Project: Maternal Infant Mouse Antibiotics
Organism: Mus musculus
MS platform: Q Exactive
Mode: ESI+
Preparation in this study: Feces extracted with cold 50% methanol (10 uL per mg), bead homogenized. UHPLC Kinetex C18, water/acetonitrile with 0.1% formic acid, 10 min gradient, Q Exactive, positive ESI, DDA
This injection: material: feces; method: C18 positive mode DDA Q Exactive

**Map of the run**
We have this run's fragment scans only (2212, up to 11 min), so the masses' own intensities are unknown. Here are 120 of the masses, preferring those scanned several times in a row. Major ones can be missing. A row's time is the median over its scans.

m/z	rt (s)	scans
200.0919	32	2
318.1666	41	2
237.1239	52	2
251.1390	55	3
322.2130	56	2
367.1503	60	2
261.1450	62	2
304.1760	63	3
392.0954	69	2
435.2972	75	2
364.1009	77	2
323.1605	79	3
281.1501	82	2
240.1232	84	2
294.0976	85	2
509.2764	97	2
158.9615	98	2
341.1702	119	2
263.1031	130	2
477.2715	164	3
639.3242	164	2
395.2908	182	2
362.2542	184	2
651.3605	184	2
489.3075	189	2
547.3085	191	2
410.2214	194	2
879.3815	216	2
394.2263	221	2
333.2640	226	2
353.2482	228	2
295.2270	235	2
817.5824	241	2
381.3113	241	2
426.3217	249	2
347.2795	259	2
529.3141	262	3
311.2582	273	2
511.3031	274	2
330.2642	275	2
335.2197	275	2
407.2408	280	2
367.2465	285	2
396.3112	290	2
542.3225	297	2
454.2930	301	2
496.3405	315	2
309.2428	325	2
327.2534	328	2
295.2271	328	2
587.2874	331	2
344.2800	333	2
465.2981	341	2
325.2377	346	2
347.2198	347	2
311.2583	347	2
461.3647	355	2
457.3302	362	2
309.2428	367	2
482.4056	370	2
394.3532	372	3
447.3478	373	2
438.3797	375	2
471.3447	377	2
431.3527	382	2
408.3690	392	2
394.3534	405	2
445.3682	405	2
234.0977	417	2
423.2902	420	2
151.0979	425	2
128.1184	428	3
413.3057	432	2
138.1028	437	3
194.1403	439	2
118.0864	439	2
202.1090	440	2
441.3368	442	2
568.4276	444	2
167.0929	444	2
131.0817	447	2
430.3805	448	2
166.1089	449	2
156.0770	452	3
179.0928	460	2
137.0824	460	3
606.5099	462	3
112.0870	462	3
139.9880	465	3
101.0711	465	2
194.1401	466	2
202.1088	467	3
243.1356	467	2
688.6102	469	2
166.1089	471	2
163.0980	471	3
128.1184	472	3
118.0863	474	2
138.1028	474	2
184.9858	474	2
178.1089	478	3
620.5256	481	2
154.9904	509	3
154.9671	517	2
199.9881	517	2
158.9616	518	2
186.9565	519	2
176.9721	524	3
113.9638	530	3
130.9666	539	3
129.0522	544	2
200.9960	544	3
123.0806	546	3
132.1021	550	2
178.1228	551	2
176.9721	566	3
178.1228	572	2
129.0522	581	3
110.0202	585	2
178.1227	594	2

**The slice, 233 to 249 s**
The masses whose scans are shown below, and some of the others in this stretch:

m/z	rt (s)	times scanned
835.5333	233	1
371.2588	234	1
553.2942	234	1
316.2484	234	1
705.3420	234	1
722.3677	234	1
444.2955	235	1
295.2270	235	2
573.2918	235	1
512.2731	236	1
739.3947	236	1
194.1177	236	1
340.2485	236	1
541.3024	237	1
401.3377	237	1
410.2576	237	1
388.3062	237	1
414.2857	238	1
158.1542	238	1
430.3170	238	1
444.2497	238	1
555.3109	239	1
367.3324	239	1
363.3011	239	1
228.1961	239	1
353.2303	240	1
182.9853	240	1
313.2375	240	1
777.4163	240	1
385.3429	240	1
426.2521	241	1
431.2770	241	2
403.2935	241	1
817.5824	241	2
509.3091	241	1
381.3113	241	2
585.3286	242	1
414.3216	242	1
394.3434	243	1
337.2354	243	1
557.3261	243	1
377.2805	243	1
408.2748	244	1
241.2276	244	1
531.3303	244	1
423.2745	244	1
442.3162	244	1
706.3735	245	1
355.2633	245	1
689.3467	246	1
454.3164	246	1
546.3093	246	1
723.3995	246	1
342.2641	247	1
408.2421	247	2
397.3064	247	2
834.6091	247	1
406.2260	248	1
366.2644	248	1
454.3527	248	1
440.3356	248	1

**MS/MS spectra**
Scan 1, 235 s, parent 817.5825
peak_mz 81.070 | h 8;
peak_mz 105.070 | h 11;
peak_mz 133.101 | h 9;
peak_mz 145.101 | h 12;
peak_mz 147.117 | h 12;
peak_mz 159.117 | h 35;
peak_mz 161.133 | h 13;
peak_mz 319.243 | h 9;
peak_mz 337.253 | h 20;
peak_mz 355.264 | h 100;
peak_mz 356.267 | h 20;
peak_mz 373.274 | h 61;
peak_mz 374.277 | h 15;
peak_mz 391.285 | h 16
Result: Composition C48H81O10+; not identified further. (p = 1.00).
Assigned peaks: 391.285: C24H39O4+ | 373.274: C24H37O3+ | 355.264: C24H35O2+ | 337.253: C24H33O+ | 319.243: C24H31+ | 161.133: C12H17+ | 159.117: C12H15+ | 147.117: C11H15+ | 145.101: C11H13+ | 133.101: C10H13+ | 105.070: C8H9+ | 81.070: C6H9+

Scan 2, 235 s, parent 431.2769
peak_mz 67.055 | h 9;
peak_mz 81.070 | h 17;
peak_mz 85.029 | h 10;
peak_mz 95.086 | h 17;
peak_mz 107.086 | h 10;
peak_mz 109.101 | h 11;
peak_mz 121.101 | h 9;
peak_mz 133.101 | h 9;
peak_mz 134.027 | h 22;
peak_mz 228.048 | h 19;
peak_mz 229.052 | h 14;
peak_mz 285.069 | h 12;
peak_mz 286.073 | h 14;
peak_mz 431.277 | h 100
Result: Likely formula C24H40O5 ([M+Na]+, ion C24H40NaO5+). (p = 0.89).
Assigned peaks: 431.277: C24H40NaO5+ (precursor) | 133.101: C10H13+ | 109.101: C8H13+ | 107.086: C8H11+ | 95.086: C7H11+ | 85.029: C4H5O2+ | 81.070: C6H9+ | 67.055: C5H7+

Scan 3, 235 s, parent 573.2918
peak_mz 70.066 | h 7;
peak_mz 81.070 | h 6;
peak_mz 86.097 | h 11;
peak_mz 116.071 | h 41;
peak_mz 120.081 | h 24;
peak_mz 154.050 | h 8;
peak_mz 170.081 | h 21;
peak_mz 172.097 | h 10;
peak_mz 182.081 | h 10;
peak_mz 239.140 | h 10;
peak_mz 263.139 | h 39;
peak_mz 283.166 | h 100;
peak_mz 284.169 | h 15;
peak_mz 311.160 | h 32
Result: By mass alone: 172.097 C8H14NO3+, 170.081 C8H12NO3+, 154.050 C7H8NO3+, 120.081 C8H10N+, 116.071 C5H10NO2+, 86.097 C5H12N+, 81.070 C6H9+, 70.066 C4H8N+. Possible markers: 120.081 (phenylalanine immonium). Formula: undetermined. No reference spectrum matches.

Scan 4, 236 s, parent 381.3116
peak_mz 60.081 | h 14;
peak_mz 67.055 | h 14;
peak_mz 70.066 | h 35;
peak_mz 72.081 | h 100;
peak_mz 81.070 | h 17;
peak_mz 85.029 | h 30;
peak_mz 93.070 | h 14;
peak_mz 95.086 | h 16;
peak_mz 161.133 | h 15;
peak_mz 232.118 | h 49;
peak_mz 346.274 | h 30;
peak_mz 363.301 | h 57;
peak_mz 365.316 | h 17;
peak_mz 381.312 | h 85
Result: Composition C22H41N2O3+; not identified further. (p = 0.91).
Assigned peaks: 381.312: C22H41N2O3+ (precursor) | 363.301: C22H39N2O2+ (loss of H2O) | 346.274: C22H36NO2+ (loss of H2O + NH3) | 161.133: C12H17+ | 95.086: C7H11+ | 93.070: C7H9+ | 85.029: C4H5O2+ | 81.070: C6H9+ | 72.081: C4H10N+ | 70.066: C4H8N+ | 67.055: C5H7+ | 60.081: C3H10N+

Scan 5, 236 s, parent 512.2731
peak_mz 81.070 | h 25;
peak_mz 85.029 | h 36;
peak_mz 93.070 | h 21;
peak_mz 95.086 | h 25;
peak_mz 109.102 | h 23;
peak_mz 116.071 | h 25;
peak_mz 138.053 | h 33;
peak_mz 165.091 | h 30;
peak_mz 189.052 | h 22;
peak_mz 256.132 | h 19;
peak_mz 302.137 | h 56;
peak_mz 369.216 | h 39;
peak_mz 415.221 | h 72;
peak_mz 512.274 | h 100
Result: Likely formula C26H39N3O6 ([M+Na]+, ion C26H39N3NaO6+). This ion alone may not settle the call. (p = 0.76).
Assigned peaks: 512.274: C26H39N3NaO6+ (precursor) | 415.221: C21H32N2NaO5+ (loss of C5H7NO) | 369.216: C20H30N2NaO3+ (loss of C6H9NO3) | 302.137: C15H21NNaO4+ | 256.132: C14H19NNaO2+ | 189.052: C9H10NaO3+ | 165.091: C10H13O2+ | 138.053: C5H9NNaO2+ | 116.071: C5H10NO2+ | 109.102: C8H13+ | 95.086: C7H11+ | 93.070: C7H9+ | 85.029: C4H5O2+ | 81.070: C6H9+

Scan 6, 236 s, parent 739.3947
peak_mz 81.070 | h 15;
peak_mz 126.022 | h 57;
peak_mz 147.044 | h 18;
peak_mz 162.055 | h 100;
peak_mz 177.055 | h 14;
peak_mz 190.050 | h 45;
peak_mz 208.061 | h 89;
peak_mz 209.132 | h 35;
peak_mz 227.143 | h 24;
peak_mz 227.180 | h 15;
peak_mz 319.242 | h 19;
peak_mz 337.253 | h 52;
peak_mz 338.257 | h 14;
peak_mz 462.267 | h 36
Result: By mass alone: 81.070 C6H9+. Formula: undetermined. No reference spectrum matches.

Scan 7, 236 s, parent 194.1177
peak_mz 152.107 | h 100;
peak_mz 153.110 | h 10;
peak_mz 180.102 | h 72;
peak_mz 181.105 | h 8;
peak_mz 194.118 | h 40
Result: Tentatively fusaric acid methyl ester, CCCCc1ccc(C(=O)OC)nc1 (C11H15NO2, [M+H]+). (p = 0.54). Likely class: Pyridines and derivatives.
Ranked candidates for C11H15NO2 [M+H]+: 0.54 fusaric acid methyl ester, CCCCc1ccc(C(=O)OC)nc1 | 0.46 none of these
Assigned peaks: 194.118: C11H16NO2+ (precursor) | 180.102: C10H14NO2+ (loss of CH2) | 152.107: C9H14NO+ (loss of C2H2O)

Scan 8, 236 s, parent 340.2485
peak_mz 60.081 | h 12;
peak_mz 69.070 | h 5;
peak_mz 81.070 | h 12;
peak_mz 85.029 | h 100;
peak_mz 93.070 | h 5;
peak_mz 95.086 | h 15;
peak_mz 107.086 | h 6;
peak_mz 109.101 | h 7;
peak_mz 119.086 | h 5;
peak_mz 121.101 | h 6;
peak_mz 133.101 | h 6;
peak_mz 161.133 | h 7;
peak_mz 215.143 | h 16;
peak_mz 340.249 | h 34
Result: Fragments are those of a acylcarnitine. Mass fits CAR 12:2, C19H33NO4, as [M+H]+. Double-bond position and branching are not determined.
Assigned peaks: 340.249: C19H34NO4+ (precursor) | 161.133: C12H17+ (loss of C7H17NO4) | 133.101: C10H13+ | 119.086: C9H11+ | 109.101: C8H13+ | 107.086: C8H11+ | 95.086: C7H11+ | 93.070: C7H9+ | 85.029: C4H5O2+ | 81.070: C6H9+ | 69.070: C5H9+ | 60.081: C3H10N+

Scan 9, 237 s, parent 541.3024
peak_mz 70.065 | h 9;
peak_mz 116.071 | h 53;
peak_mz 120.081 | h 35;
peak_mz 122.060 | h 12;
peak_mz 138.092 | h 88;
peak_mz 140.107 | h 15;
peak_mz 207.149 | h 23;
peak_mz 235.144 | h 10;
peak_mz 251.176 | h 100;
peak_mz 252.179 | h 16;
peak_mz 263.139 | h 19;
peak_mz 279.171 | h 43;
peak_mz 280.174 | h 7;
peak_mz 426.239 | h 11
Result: Likely formula C29H40N4O6 ([M+H]+, ion C29H41N4O6+). (p = 0.73).
Assigned peaks: 426.239: C24H32N3O4+ (loss of C5H9NO2) | 279.171: C15H23N2O3+ | 263.139: C14H19N2O3+ | 251.176: C14H23N2O2+ | 235.144: C13H19N2O2+ | 207.149: C12H19N2O+ | 140.107: C8H14NO+ | 138.092: C8H12NO+ | 122.060: C7H8NO+ | 120.081: C8H10N+ | 116.071: C5H10NO2+ | 70.065: C4H8N+

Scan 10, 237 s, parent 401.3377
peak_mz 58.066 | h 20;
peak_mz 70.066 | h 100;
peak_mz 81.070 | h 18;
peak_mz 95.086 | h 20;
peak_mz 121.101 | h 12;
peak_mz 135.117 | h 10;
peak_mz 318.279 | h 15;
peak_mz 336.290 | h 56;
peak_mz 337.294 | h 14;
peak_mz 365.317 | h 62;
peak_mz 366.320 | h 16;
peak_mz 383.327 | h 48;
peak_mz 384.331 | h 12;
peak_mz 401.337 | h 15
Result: Likely formula C22H44N2O4 ([M+H]+, ion C22H45N2O4+). (p = 0.96).
Assigned peaks: 401.337: C22H45N2O4+ (precursor) | 383.327: C22H43N2O3+ (loss of H2O) | 365.317: C22H41N2O2+ (loss of 2 H2O) | 336.290: C21H38NO2+ | 318.279: C21H36NO+ | 135.117: C10H15+ | 95.086: C7H11+ | 81.070: C6H9+ | 70.066: C4H8N+ | 58.066: C3H8N+

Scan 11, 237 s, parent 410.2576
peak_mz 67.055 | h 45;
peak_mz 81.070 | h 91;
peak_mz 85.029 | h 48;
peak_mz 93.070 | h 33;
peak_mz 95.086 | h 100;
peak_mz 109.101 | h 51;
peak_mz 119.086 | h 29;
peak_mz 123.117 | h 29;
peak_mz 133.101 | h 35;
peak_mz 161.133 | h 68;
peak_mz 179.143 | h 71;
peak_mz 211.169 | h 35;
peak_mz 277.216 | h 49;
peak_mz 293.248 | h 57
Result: By mass alone: 161.133 C12H17+, 133.101 C10H13+, 123.117 C9H15+, 119.086 C9H11+, 109.101 C8H13+, 95.086 C7H11+, 93.070 C7H9+, 85.029 C4H5O2+, 81.070 C6H9+, 67.055 C5H7+. Formula candidates: C19H40NO6S+ 0.47. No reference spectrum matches.

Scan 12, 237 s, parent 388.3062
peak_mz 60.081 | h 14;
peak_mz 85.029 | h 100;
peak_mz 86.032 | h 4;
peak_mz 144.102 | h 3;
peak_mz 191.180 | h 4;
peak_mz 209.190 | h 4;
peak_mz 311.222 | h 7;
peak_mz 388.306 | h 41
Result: Fragments are those of a acylcarnitine. Mass fits CAR 14:0;O, C21H41NO5, as [M+H]+.
Assigned peaks: 388.306: C21H42NO5+ (precursor) | 311.222: C18H31O4+ | 85.029: C4H5O2+ | 60.081: C3H10N+

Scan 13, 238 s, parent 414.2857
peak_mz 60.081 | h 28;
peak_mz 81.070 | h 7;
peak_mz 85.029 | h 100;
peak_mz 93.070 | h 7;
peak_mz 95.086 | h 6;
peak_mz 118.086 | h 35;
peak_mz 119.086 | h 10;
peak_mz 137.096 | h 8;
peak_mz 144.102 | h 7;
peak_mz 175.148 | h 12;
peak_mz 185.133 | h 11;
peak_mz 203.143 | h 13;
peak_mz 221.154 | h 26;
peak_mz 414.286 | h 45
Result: Level 3: CAR 15:2;O2 | C22H39NO6 | [M+H]+. Only the carbons, unsaturation and extra oxygens of the chain are known.
Assigned peaks: 414.286: C22H40NO6+ (precursor) | 221.154: C14H21O2+ (loss of C8H19NO4) | 203.143: C14H19O+ | 185.133: C14H17+ | 175.148: C13H19+ | 144.102: C7H14NO2+ | 137.096: C9H13O+ | 119.086: C9H11+ | 118.086: C5H12NO2+ | 95.086: C7H11+ | 93.070: C7H9+ | 85.029: C4H5O2+ | 81.070: C6H9+ | 60.081: C3H10N+

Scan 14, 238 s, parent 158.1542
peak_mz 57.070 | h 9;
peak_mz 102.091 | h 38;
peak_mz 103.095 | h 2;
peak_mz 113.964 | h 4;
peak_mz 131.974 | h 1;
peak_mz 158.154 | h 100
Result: Likely formula C9H19NO ([M+H]+, ion C9H20NO+). (p = 0.97).
Assigned peaks: 158.154: C9H20NO+ (precursor) | 102.091: C5H12NO+ (loss of C4H8) | 57.070: C4H9+ (loss of C5H11NO)

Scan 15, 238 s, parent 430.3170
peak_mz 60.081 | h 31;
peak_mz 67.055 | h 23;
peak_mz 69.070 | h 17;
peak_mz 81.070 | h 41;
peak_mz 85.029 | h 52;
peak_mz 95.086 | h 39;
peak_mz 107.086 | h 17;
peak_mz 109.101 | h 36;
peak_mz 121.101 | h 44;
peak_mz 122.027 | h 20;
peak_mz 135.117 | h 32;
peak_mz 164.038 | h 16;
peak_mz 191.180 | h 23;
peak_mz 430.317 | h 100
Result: Level 3: CAR 16:1;O2 | C23H43NO6 | [M+H]+. Only the carbons, unsaturation and extra oxygens of the chain are known.
Assigned peaks: 430.317: C23H44NO6+ (precursor) | 191.180: C14H23+ | 135.117: C10H15+ | 109.101: C8H13+ | 107.086: C8H11+ | 95.086: C7H11+ | 85.029: C4H5O2+ | 81.070: C6H9+ | 69.070: C5H9+ | 67.055: C5H7+ | 60.081: C3H10N+

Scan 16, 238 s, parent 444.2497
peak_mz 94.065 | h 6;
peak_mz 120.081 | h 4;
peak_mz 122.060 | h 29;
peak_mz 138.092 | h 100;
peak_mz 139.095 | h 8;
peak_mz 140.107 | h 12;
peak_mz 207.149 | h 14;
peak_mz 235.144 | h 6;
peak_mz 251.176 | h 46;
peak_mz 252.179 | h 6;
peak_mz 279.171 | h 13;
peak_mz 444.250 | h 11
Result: Formula candidates: C24H34N3O5+ 0.72. Top candidate: [M+H]+ of C24H33N3O5. Assuming C24H34N3O5+: assigned product ions: 279.171 C15H23N2O3+, 251.176 C14H23N2O2+, 235.144 C13H19N2O2+, 207.149 C12H19N2O+, 140.107 C8H14NO+, 138.092 C8H12NO+, 122.060 C7H8NO+, 120.081 C8H10N+, 94.065 C6H8N+. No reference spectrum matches.

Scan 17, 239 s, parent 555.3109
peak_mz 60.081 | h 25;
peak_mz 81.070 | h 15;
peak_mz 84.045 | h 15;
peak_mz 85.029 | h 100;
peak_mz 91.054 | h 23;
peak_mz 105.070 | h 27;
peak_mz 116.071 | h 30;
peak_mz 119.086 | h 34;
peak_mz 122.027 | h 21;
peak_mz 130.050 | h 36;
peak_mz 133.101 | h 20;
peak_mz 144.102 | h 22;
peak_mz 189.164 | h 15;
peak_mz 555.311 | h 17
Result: By mass alone: 144.102 C7H14NO2+, 133.101 C10H13+, 130.050 C5H8NO3+, 119.086 C9H11+, 116.071 C5H10NO2+, 105.070 C8H9+, 91.054 C7H7+, 85.029 C4H5O2+, 84.045 C4H6NO+, 81.070 C6H9+, 60.081 C3H10N+. Possible markers: 91.054 (benzyl or tropylium), 85.029 (the acylcarnitine marker), 84.045 (glutamate or glutamine fragment). Formula candidates: C28H47N2O7S+ 0.48. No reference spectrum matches.

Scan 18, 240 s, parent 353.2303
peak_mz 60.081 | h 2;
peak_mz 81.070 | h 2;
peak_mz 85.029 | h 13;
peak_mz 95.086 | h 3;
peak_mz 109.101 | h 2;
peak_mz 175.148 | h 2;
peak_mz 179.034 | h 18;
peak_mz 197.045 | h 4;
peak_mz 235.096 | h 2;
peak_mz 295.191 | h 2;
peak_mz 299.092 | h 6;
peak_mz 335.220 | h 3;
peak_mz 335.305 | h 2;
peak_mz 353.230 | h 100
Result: Likely formula C18H34O5 ([M+Na]+, ion C18H34NaO5+).

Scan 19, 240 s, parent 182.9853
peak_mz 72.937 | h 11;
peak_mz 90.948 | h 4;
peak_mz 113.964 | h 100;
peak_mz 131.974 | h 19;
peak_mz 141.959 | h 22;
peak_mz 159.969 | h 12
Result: Likely inorganic or metal-containing ion. (p = 0.80)

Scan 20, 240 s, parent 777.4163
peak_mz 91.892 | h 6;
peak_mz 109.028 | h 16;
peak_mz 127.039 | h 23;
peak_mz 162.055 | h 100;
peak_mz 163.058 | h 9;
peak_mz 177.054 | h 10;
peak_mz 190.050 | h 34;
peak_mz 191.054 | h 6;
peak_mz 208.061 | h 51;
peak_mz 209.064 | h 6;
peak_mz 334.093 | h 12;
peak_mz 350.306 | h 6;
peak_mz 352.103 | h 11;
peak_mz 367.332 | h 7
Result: By mass alone: 127.039 C6H7O3+, 109.028 C6H5O2+. Formula: undetermined. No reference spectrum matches.

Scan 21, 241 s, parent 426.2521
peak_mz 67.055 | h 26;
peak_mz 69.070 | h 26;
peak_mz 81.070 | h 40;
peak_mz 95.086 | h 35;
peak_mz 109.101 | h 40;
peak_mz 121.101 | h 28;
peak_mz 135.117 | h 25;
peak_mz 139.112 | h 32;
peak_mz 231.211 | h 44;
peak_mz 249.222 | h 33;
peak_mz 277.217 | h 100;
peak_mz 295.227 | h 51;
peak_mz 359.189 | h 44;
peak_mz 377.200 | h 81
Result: Likely formula C19H36O7S ([M+NH4]+, ion C19H40NO7S+). (p = 0.76).
Assigned peaks: 377.200: C18H33O6S+ | 359.189: C18H31O5S+ | 295.227: C18H31O3+ | 277.217: C18H29O2+ | 249.222: C17H29O+ | 231.211: C17H27+ | 139.112: C9H15O+ | 135.117: C10H15+ | 109.101: C8H13+ | 95.086: C7H11+ | 81.070: C6H9+ | 69.070: C5H9+ | 67.055: C5H7+

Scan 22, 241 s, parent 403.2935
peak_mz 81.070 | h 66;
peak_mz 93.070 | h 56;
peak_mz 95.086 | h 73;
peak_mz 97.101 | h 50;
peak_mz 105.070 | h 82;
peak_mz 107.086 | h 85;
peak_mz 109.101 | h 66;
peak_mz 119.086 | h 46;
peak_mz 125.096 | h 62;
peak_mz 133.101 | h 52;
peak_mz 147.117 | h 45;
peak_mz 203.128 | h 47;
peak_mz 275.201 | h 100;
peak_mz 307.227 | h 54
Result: Ion formula probably C22H40N2NaO3+. This ion alone may not settle the call. (p = 0.82).
Assigned peaks: 307.227: C19H31O3+ (loss of C3H9N2Na) | 275.201: C18H27O2+ | 147.117: C11H15+ | 133.101: C10H13+ | 125.096: C8H13O+ | 119.086: C9H11+ | 109.101: C8H13+ | 107.086: C8H11+ | 105.070: C8H9+ | 97.101: C7H13+ | 95.086: C7H11+ | 93.070: C7H9+ | 81.070: C6H9+

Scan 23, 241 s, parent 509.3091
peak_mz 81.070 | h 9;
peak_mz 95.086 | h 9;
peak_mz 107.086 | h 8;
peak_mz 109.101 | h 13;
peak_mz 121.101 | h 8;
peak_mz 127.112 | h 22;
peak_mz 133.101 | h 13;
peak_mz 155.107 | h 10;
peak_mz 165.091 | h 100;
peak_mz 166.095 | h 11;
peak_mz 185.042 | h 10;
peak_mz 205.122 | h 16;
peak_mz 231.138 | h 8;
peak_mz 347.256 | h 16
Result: Likely formula C26H46O8 ([M+Na]+, ion C26H46NaO8+). (p = 0.90).
Assigned peaks: 347.256: C20H36NaO3+ (loss of C6H10O5) | 231.138: C15H19O2+ | 205.122: C13H17O2+ | 185.042: C6H10NaO5+ | 165.091: C10H13O2+ | 155.107: C9H15O2+ | 133.101: C10H13+ | 127.112: C8H15O+ | 109.101: C8H13+ | 107.086: C8H11+ | 95.086: C7H11+ | 81.070: C6H9+

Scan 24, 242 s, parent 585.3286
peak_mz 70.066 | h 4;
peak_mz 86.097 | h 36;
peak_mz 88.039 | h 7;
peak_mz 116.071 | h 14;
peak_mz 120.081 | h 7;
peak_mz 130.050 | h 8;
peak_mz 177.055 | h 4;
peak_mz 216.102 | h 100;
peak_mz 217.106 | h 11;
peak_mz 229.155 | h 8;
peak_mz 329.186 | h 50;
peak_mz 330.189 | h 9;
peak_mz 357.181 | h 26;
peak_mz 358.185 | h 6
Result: By mass alone: 130.050 C5H8NO3+, 120.081 C8H10N+, 116.071 C5H10NO2+, 88.039 C3H6NO2+, 86.097 C5H12N+. Possible markers: 86.097 (leucine or isoleucine immonium). Formula candidates: C31H45N4O7+ 0.22. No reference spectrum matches.

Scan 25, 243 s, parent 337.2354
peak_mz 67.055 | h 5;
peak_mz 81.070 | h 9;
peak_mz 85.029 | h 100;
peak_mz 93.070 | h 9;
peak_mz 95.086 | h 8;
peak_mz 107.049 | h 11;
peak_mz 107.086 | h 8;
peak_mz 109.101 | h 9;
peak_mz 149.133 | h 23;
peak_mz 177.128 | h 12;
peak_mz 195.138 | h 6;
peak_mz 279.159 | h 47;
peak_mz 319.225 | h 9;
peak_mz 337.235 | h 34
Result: Ion formula probably C18H34NaO4+. This ion alone may not settle the call. (p = 0.66).
Assigned peaks: 337.235: C18H34NaO4+ (precursor) | 319.225: C18H32NaO3+ (loss of H2O) | 195.138: C12H19O2+ | 177.128: C12H17O+ | 149.133: C11H17+ | 109.101: C8H13+ | 107.086: C8H11+ | 107.049: C7H7O+ | 95.086: C7H11+ | 93.070: C7H9+ | 85.029: C4H5O2+ | 81.070: C6H9+ | 67.055: C5H7+

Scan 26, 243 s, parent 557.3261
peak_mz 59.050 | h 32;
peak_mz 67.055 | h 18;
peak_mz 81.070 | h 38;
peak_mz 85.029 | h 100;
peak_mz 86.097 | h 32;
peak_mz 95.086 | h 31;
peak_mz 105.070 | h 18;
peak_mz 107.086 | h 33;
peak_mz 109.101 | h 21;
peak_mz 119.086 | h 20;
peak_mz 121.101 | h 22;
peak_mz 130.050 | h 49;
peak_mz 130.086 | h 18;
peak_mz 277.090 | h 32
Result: Ion formula probably C28H49N2O7S+. This ion alone may not settle the call. (p = 0.66).
Assigned peaks: 277.090: C15H17O3S+ | 130.086: C6H12NO2+ | 130.050: C5H8NO3+ | 119.086: C9H11+ | 109.101: C8H13+ | 107.086: C8H11+ | 105.070: C8H9+ | 95.086: C7H11+ | 86.097: C5H12N+ | 85.029: C4H5O2+ | 81.070: C6H9+ | 67.055: C5H7+ | 59.050: C3H7O+

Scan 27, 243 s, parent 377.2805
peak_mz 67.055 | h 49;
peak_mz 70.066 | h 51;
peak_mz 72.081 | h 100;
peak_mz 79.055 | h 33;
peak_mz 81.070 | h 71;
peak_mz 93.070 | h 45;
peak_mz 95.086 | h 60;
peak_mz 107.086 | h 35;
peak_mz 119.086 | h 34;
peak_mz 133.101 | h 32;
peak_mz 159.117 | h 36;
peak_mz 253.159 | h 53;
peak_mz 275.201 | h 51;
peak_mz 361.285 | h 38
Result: Ion formula probably C22H37N2O3+. This scan alone may not settle the call. (p = 0.84).
Assigned peaks: 275.201: C18H27O2+ (loss of C4H10N2O) | 159.117: C12H15+ | 133.101: C10H13+ | 119.086: C9H11+ | 107.086: C8H11+ | 95.086: C7H11+ | 93.070: C7H9+ | 81.070: C6H9+ | 79.055: C6H7+ | 72.081: C4H10N+ | 70.066: C4H8N+ | 67.055: C5H7+

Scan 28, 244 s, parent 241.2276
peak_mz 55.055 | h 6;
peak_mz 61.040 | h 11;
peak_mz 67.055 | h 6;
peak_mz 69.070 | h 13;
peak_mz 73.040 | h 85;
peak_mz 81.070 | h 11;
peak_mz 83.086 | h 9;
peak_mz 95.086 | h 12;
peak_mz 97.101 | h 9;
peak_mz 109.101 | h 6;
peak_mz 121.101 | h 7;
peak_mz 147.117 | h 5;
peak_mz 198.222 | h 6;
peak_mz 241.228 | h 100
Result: Ion formula probably C14H29N2O+. (p = 0.76).
Assigned peaks: 241.228: C14H29N2O+ (precursor) | 198.222: C13H28N+ (loss of HNCO) | 109.101: C8H13+ (loss of C6H16N2O) | 97.101: C7H13+ (loss of C7H16N2O) | 95.086: C7H11+ (loss of C7H18N2O) | 83.086: C6H11+ (loss of C8H18N2O) | 81.070: C6H9+ (loss of C8H20N2O) | 73.040: C2H5N2O+ (loss of C12H24) | 69.070: C5H9+ (loss of C9H20N2O) | 67.055: C5H7+ (loss of C9H22N2O) | 55.055: C4H7+ (loss of C10H22N2O)

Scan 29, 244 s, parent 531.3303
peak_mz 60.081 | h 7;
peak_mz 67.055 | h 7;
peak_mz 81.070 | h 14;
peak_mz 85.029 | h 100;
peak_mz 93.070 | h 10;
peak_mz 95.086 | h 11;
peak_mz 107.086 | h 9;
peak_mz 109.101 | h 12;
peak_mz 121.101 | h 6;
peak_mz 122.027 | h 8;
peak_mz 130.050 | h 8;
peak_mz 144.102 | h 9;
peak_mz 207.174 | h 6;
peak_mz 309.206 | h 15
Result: Likely formula C29H48O7 ([M+Na]+, ion C29H48NaO7+). This ion alone may not settle the call. (p = 0.90).
Assigned peaks: 309.206: C18H29O4+ | 207.174: C14H23O+ | 109.101: C8H13+ | 107.086: C8H11+ | 95.086: C7H11+ | 93.070: C7H9+ | 85.029: C4H5O2+ | 81.070: C6H9+ | 67.055: C5H7+

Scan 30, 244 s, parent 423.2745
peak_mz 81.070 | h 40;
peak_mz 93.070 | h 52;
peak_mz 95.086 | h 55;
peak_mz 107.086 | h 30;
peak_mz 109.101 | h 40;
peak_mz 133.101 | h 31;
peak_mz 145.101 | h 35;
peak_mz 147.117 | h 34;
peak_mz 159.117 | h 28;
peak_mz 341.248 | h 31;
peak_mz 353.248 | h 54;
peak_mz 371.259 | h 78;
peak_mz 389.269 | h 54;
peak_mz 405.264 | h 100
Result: Composition C24H39O6+; not identified further. (p = 0.97).
Assigned peaks: 405.264: C24H37O5+ (loss of H2O) | 341.248: C23H33O2+ | 159.117: C12H15+ | 147.117: C11H15+ | 145.101: C11H13+ | 133.101: C10H13+ | 109.101: C8H13+ | 107.086: C8H11+ | 95.086: C7H11+ | 93.070: C7H9+ | 81.070: C6H9+

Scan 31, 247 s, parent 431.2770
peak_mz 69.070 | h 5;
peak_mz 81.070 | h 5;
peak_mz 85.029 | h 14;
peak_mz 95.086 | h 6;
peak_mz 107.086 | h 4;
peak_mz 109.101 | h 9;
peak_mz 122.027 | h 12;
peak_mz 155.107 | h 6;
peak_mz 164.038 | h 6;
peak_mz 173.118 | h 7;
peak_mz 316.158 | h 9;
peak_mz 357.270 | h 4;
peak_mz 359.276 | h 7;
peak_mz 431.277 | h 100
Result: Likely formula C24H40O5 ([M+Na]+, ion C24H40NaO5+). (p = 0.90).
Assigned peaks: 431.277: C24H40NaO5+ (precursor) | 173.118: C9H17O3+ | 155.107: C9H15O2+ | 109.101: C8H13+ | 107.086: C8H11+ | 95.086: C7H11+ | 85.029: C4H5O2+ | 81.070: C6H9+ | 69.070: C5H9+

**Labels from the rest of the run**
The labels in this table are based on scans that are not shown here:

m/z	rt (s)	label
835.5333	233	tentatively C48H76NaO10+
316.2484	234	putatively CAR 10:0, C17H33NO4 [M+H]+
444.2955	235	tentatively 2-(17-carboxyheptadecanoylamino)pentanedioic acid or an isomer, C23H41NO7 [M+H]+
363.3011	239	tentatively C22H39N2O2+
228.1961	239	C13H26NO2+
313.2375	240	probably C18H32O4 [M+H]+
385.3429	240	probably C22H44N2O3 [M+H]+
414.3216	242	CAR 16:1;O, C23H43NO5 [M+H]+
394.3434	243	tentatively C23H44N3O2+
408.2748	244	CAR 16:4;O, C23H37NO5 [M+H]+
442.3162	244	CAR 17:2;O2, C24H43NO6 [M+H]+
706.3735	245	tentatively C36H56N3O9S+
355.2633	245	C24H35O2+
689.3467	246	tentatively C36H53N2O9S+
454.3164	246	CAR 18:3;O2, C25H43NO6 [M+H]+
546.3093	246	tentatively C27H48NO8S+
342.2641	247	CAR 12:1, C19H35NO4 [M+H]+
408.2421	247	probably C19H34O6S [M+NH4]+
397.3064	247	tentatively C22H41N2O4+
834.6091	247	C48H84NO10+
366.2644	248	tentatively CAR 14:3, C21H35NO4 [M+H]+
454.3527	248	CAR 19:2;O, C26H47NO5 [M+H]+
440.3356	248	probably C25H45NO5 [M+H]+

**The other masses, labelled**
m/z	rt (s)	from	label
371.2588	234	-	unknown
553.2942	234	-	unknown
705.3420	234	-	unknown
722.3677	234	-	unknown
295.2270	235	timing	probably [M+H-2H2O]+ of the molecule that gives 353.2303 (C18H34O5)
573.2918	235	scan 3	unknown
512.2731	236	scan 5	probably C26H39N3O6 [M+Na]+
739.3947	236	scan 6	unknown
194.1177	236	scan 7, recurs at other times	tentatively fusaric acid methyl ester, C11H15NO2 [M+H]+ (perhaps background, or a peak's tail)
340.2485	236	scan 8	CAR 12:2, C19H33NO4 [M+H]+
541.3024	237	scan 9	probably C29H40N4O6 [M+H]+
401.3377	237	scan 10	probably C22H44N2O4 [M+H]+
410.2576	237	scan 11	unknown
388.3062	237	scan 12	CAR 14:0;O, C21H41NO5 [M+H]+
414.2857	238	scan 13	CAR 15:2;O2, C22H39NO6 [M+H]+
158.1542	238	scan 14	probably C9H19NO [M+H]+
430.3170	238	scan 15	CAR 16:1;O2, C23H43NO6 [M+H]+
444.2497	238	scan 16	unknown
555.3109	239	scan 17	unknown
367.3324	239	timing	probably [M+H-H2O]+ of the molecule that gives 385.3429 (C22H44N2O3)
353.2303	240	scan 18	probably C18H34O5 [M+Na]+
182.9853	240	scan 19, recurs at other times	probably an inorganic or metal-containing ion (perhaps background, or a peak's tail)
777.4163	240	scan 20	unknown
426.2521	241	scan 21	probably C19H36O7S [M+NH4]+
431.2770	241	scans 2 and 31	probably C24H40O5 [M+Na]+
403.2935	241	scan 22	tentatively C22H40N2NaO3+
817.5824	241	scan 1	C48H81O10+
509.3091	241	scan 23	probably C26H46O8 [M+Na]+
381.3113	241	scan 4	C22H41N2O3+
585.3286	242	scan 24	unknown
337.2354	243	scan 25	tentatively C18H34NaO4+
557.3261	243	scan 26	tentatively C28H49N2O7S+
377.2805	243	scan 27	tentatively C22H37N2O3+
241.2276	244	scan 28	tentatively C14H29N2O+
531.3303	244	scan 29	probably C29H48O7 [M+Na]+
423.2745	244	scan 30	C24H39O6+
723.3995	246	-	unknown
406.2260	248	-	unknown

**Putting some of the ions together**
- At 240 s, 2 masses probably come from one molecule, C18H34O5: 353.2303 [M+Na]+ and 295.2270 [M+H-2H2O]+.
- At 240 s, 2 masses probably come from one molecule, C22H44N2O3: 385.3429 [M+H]+ and 367.3324 [M+H-H2O]+.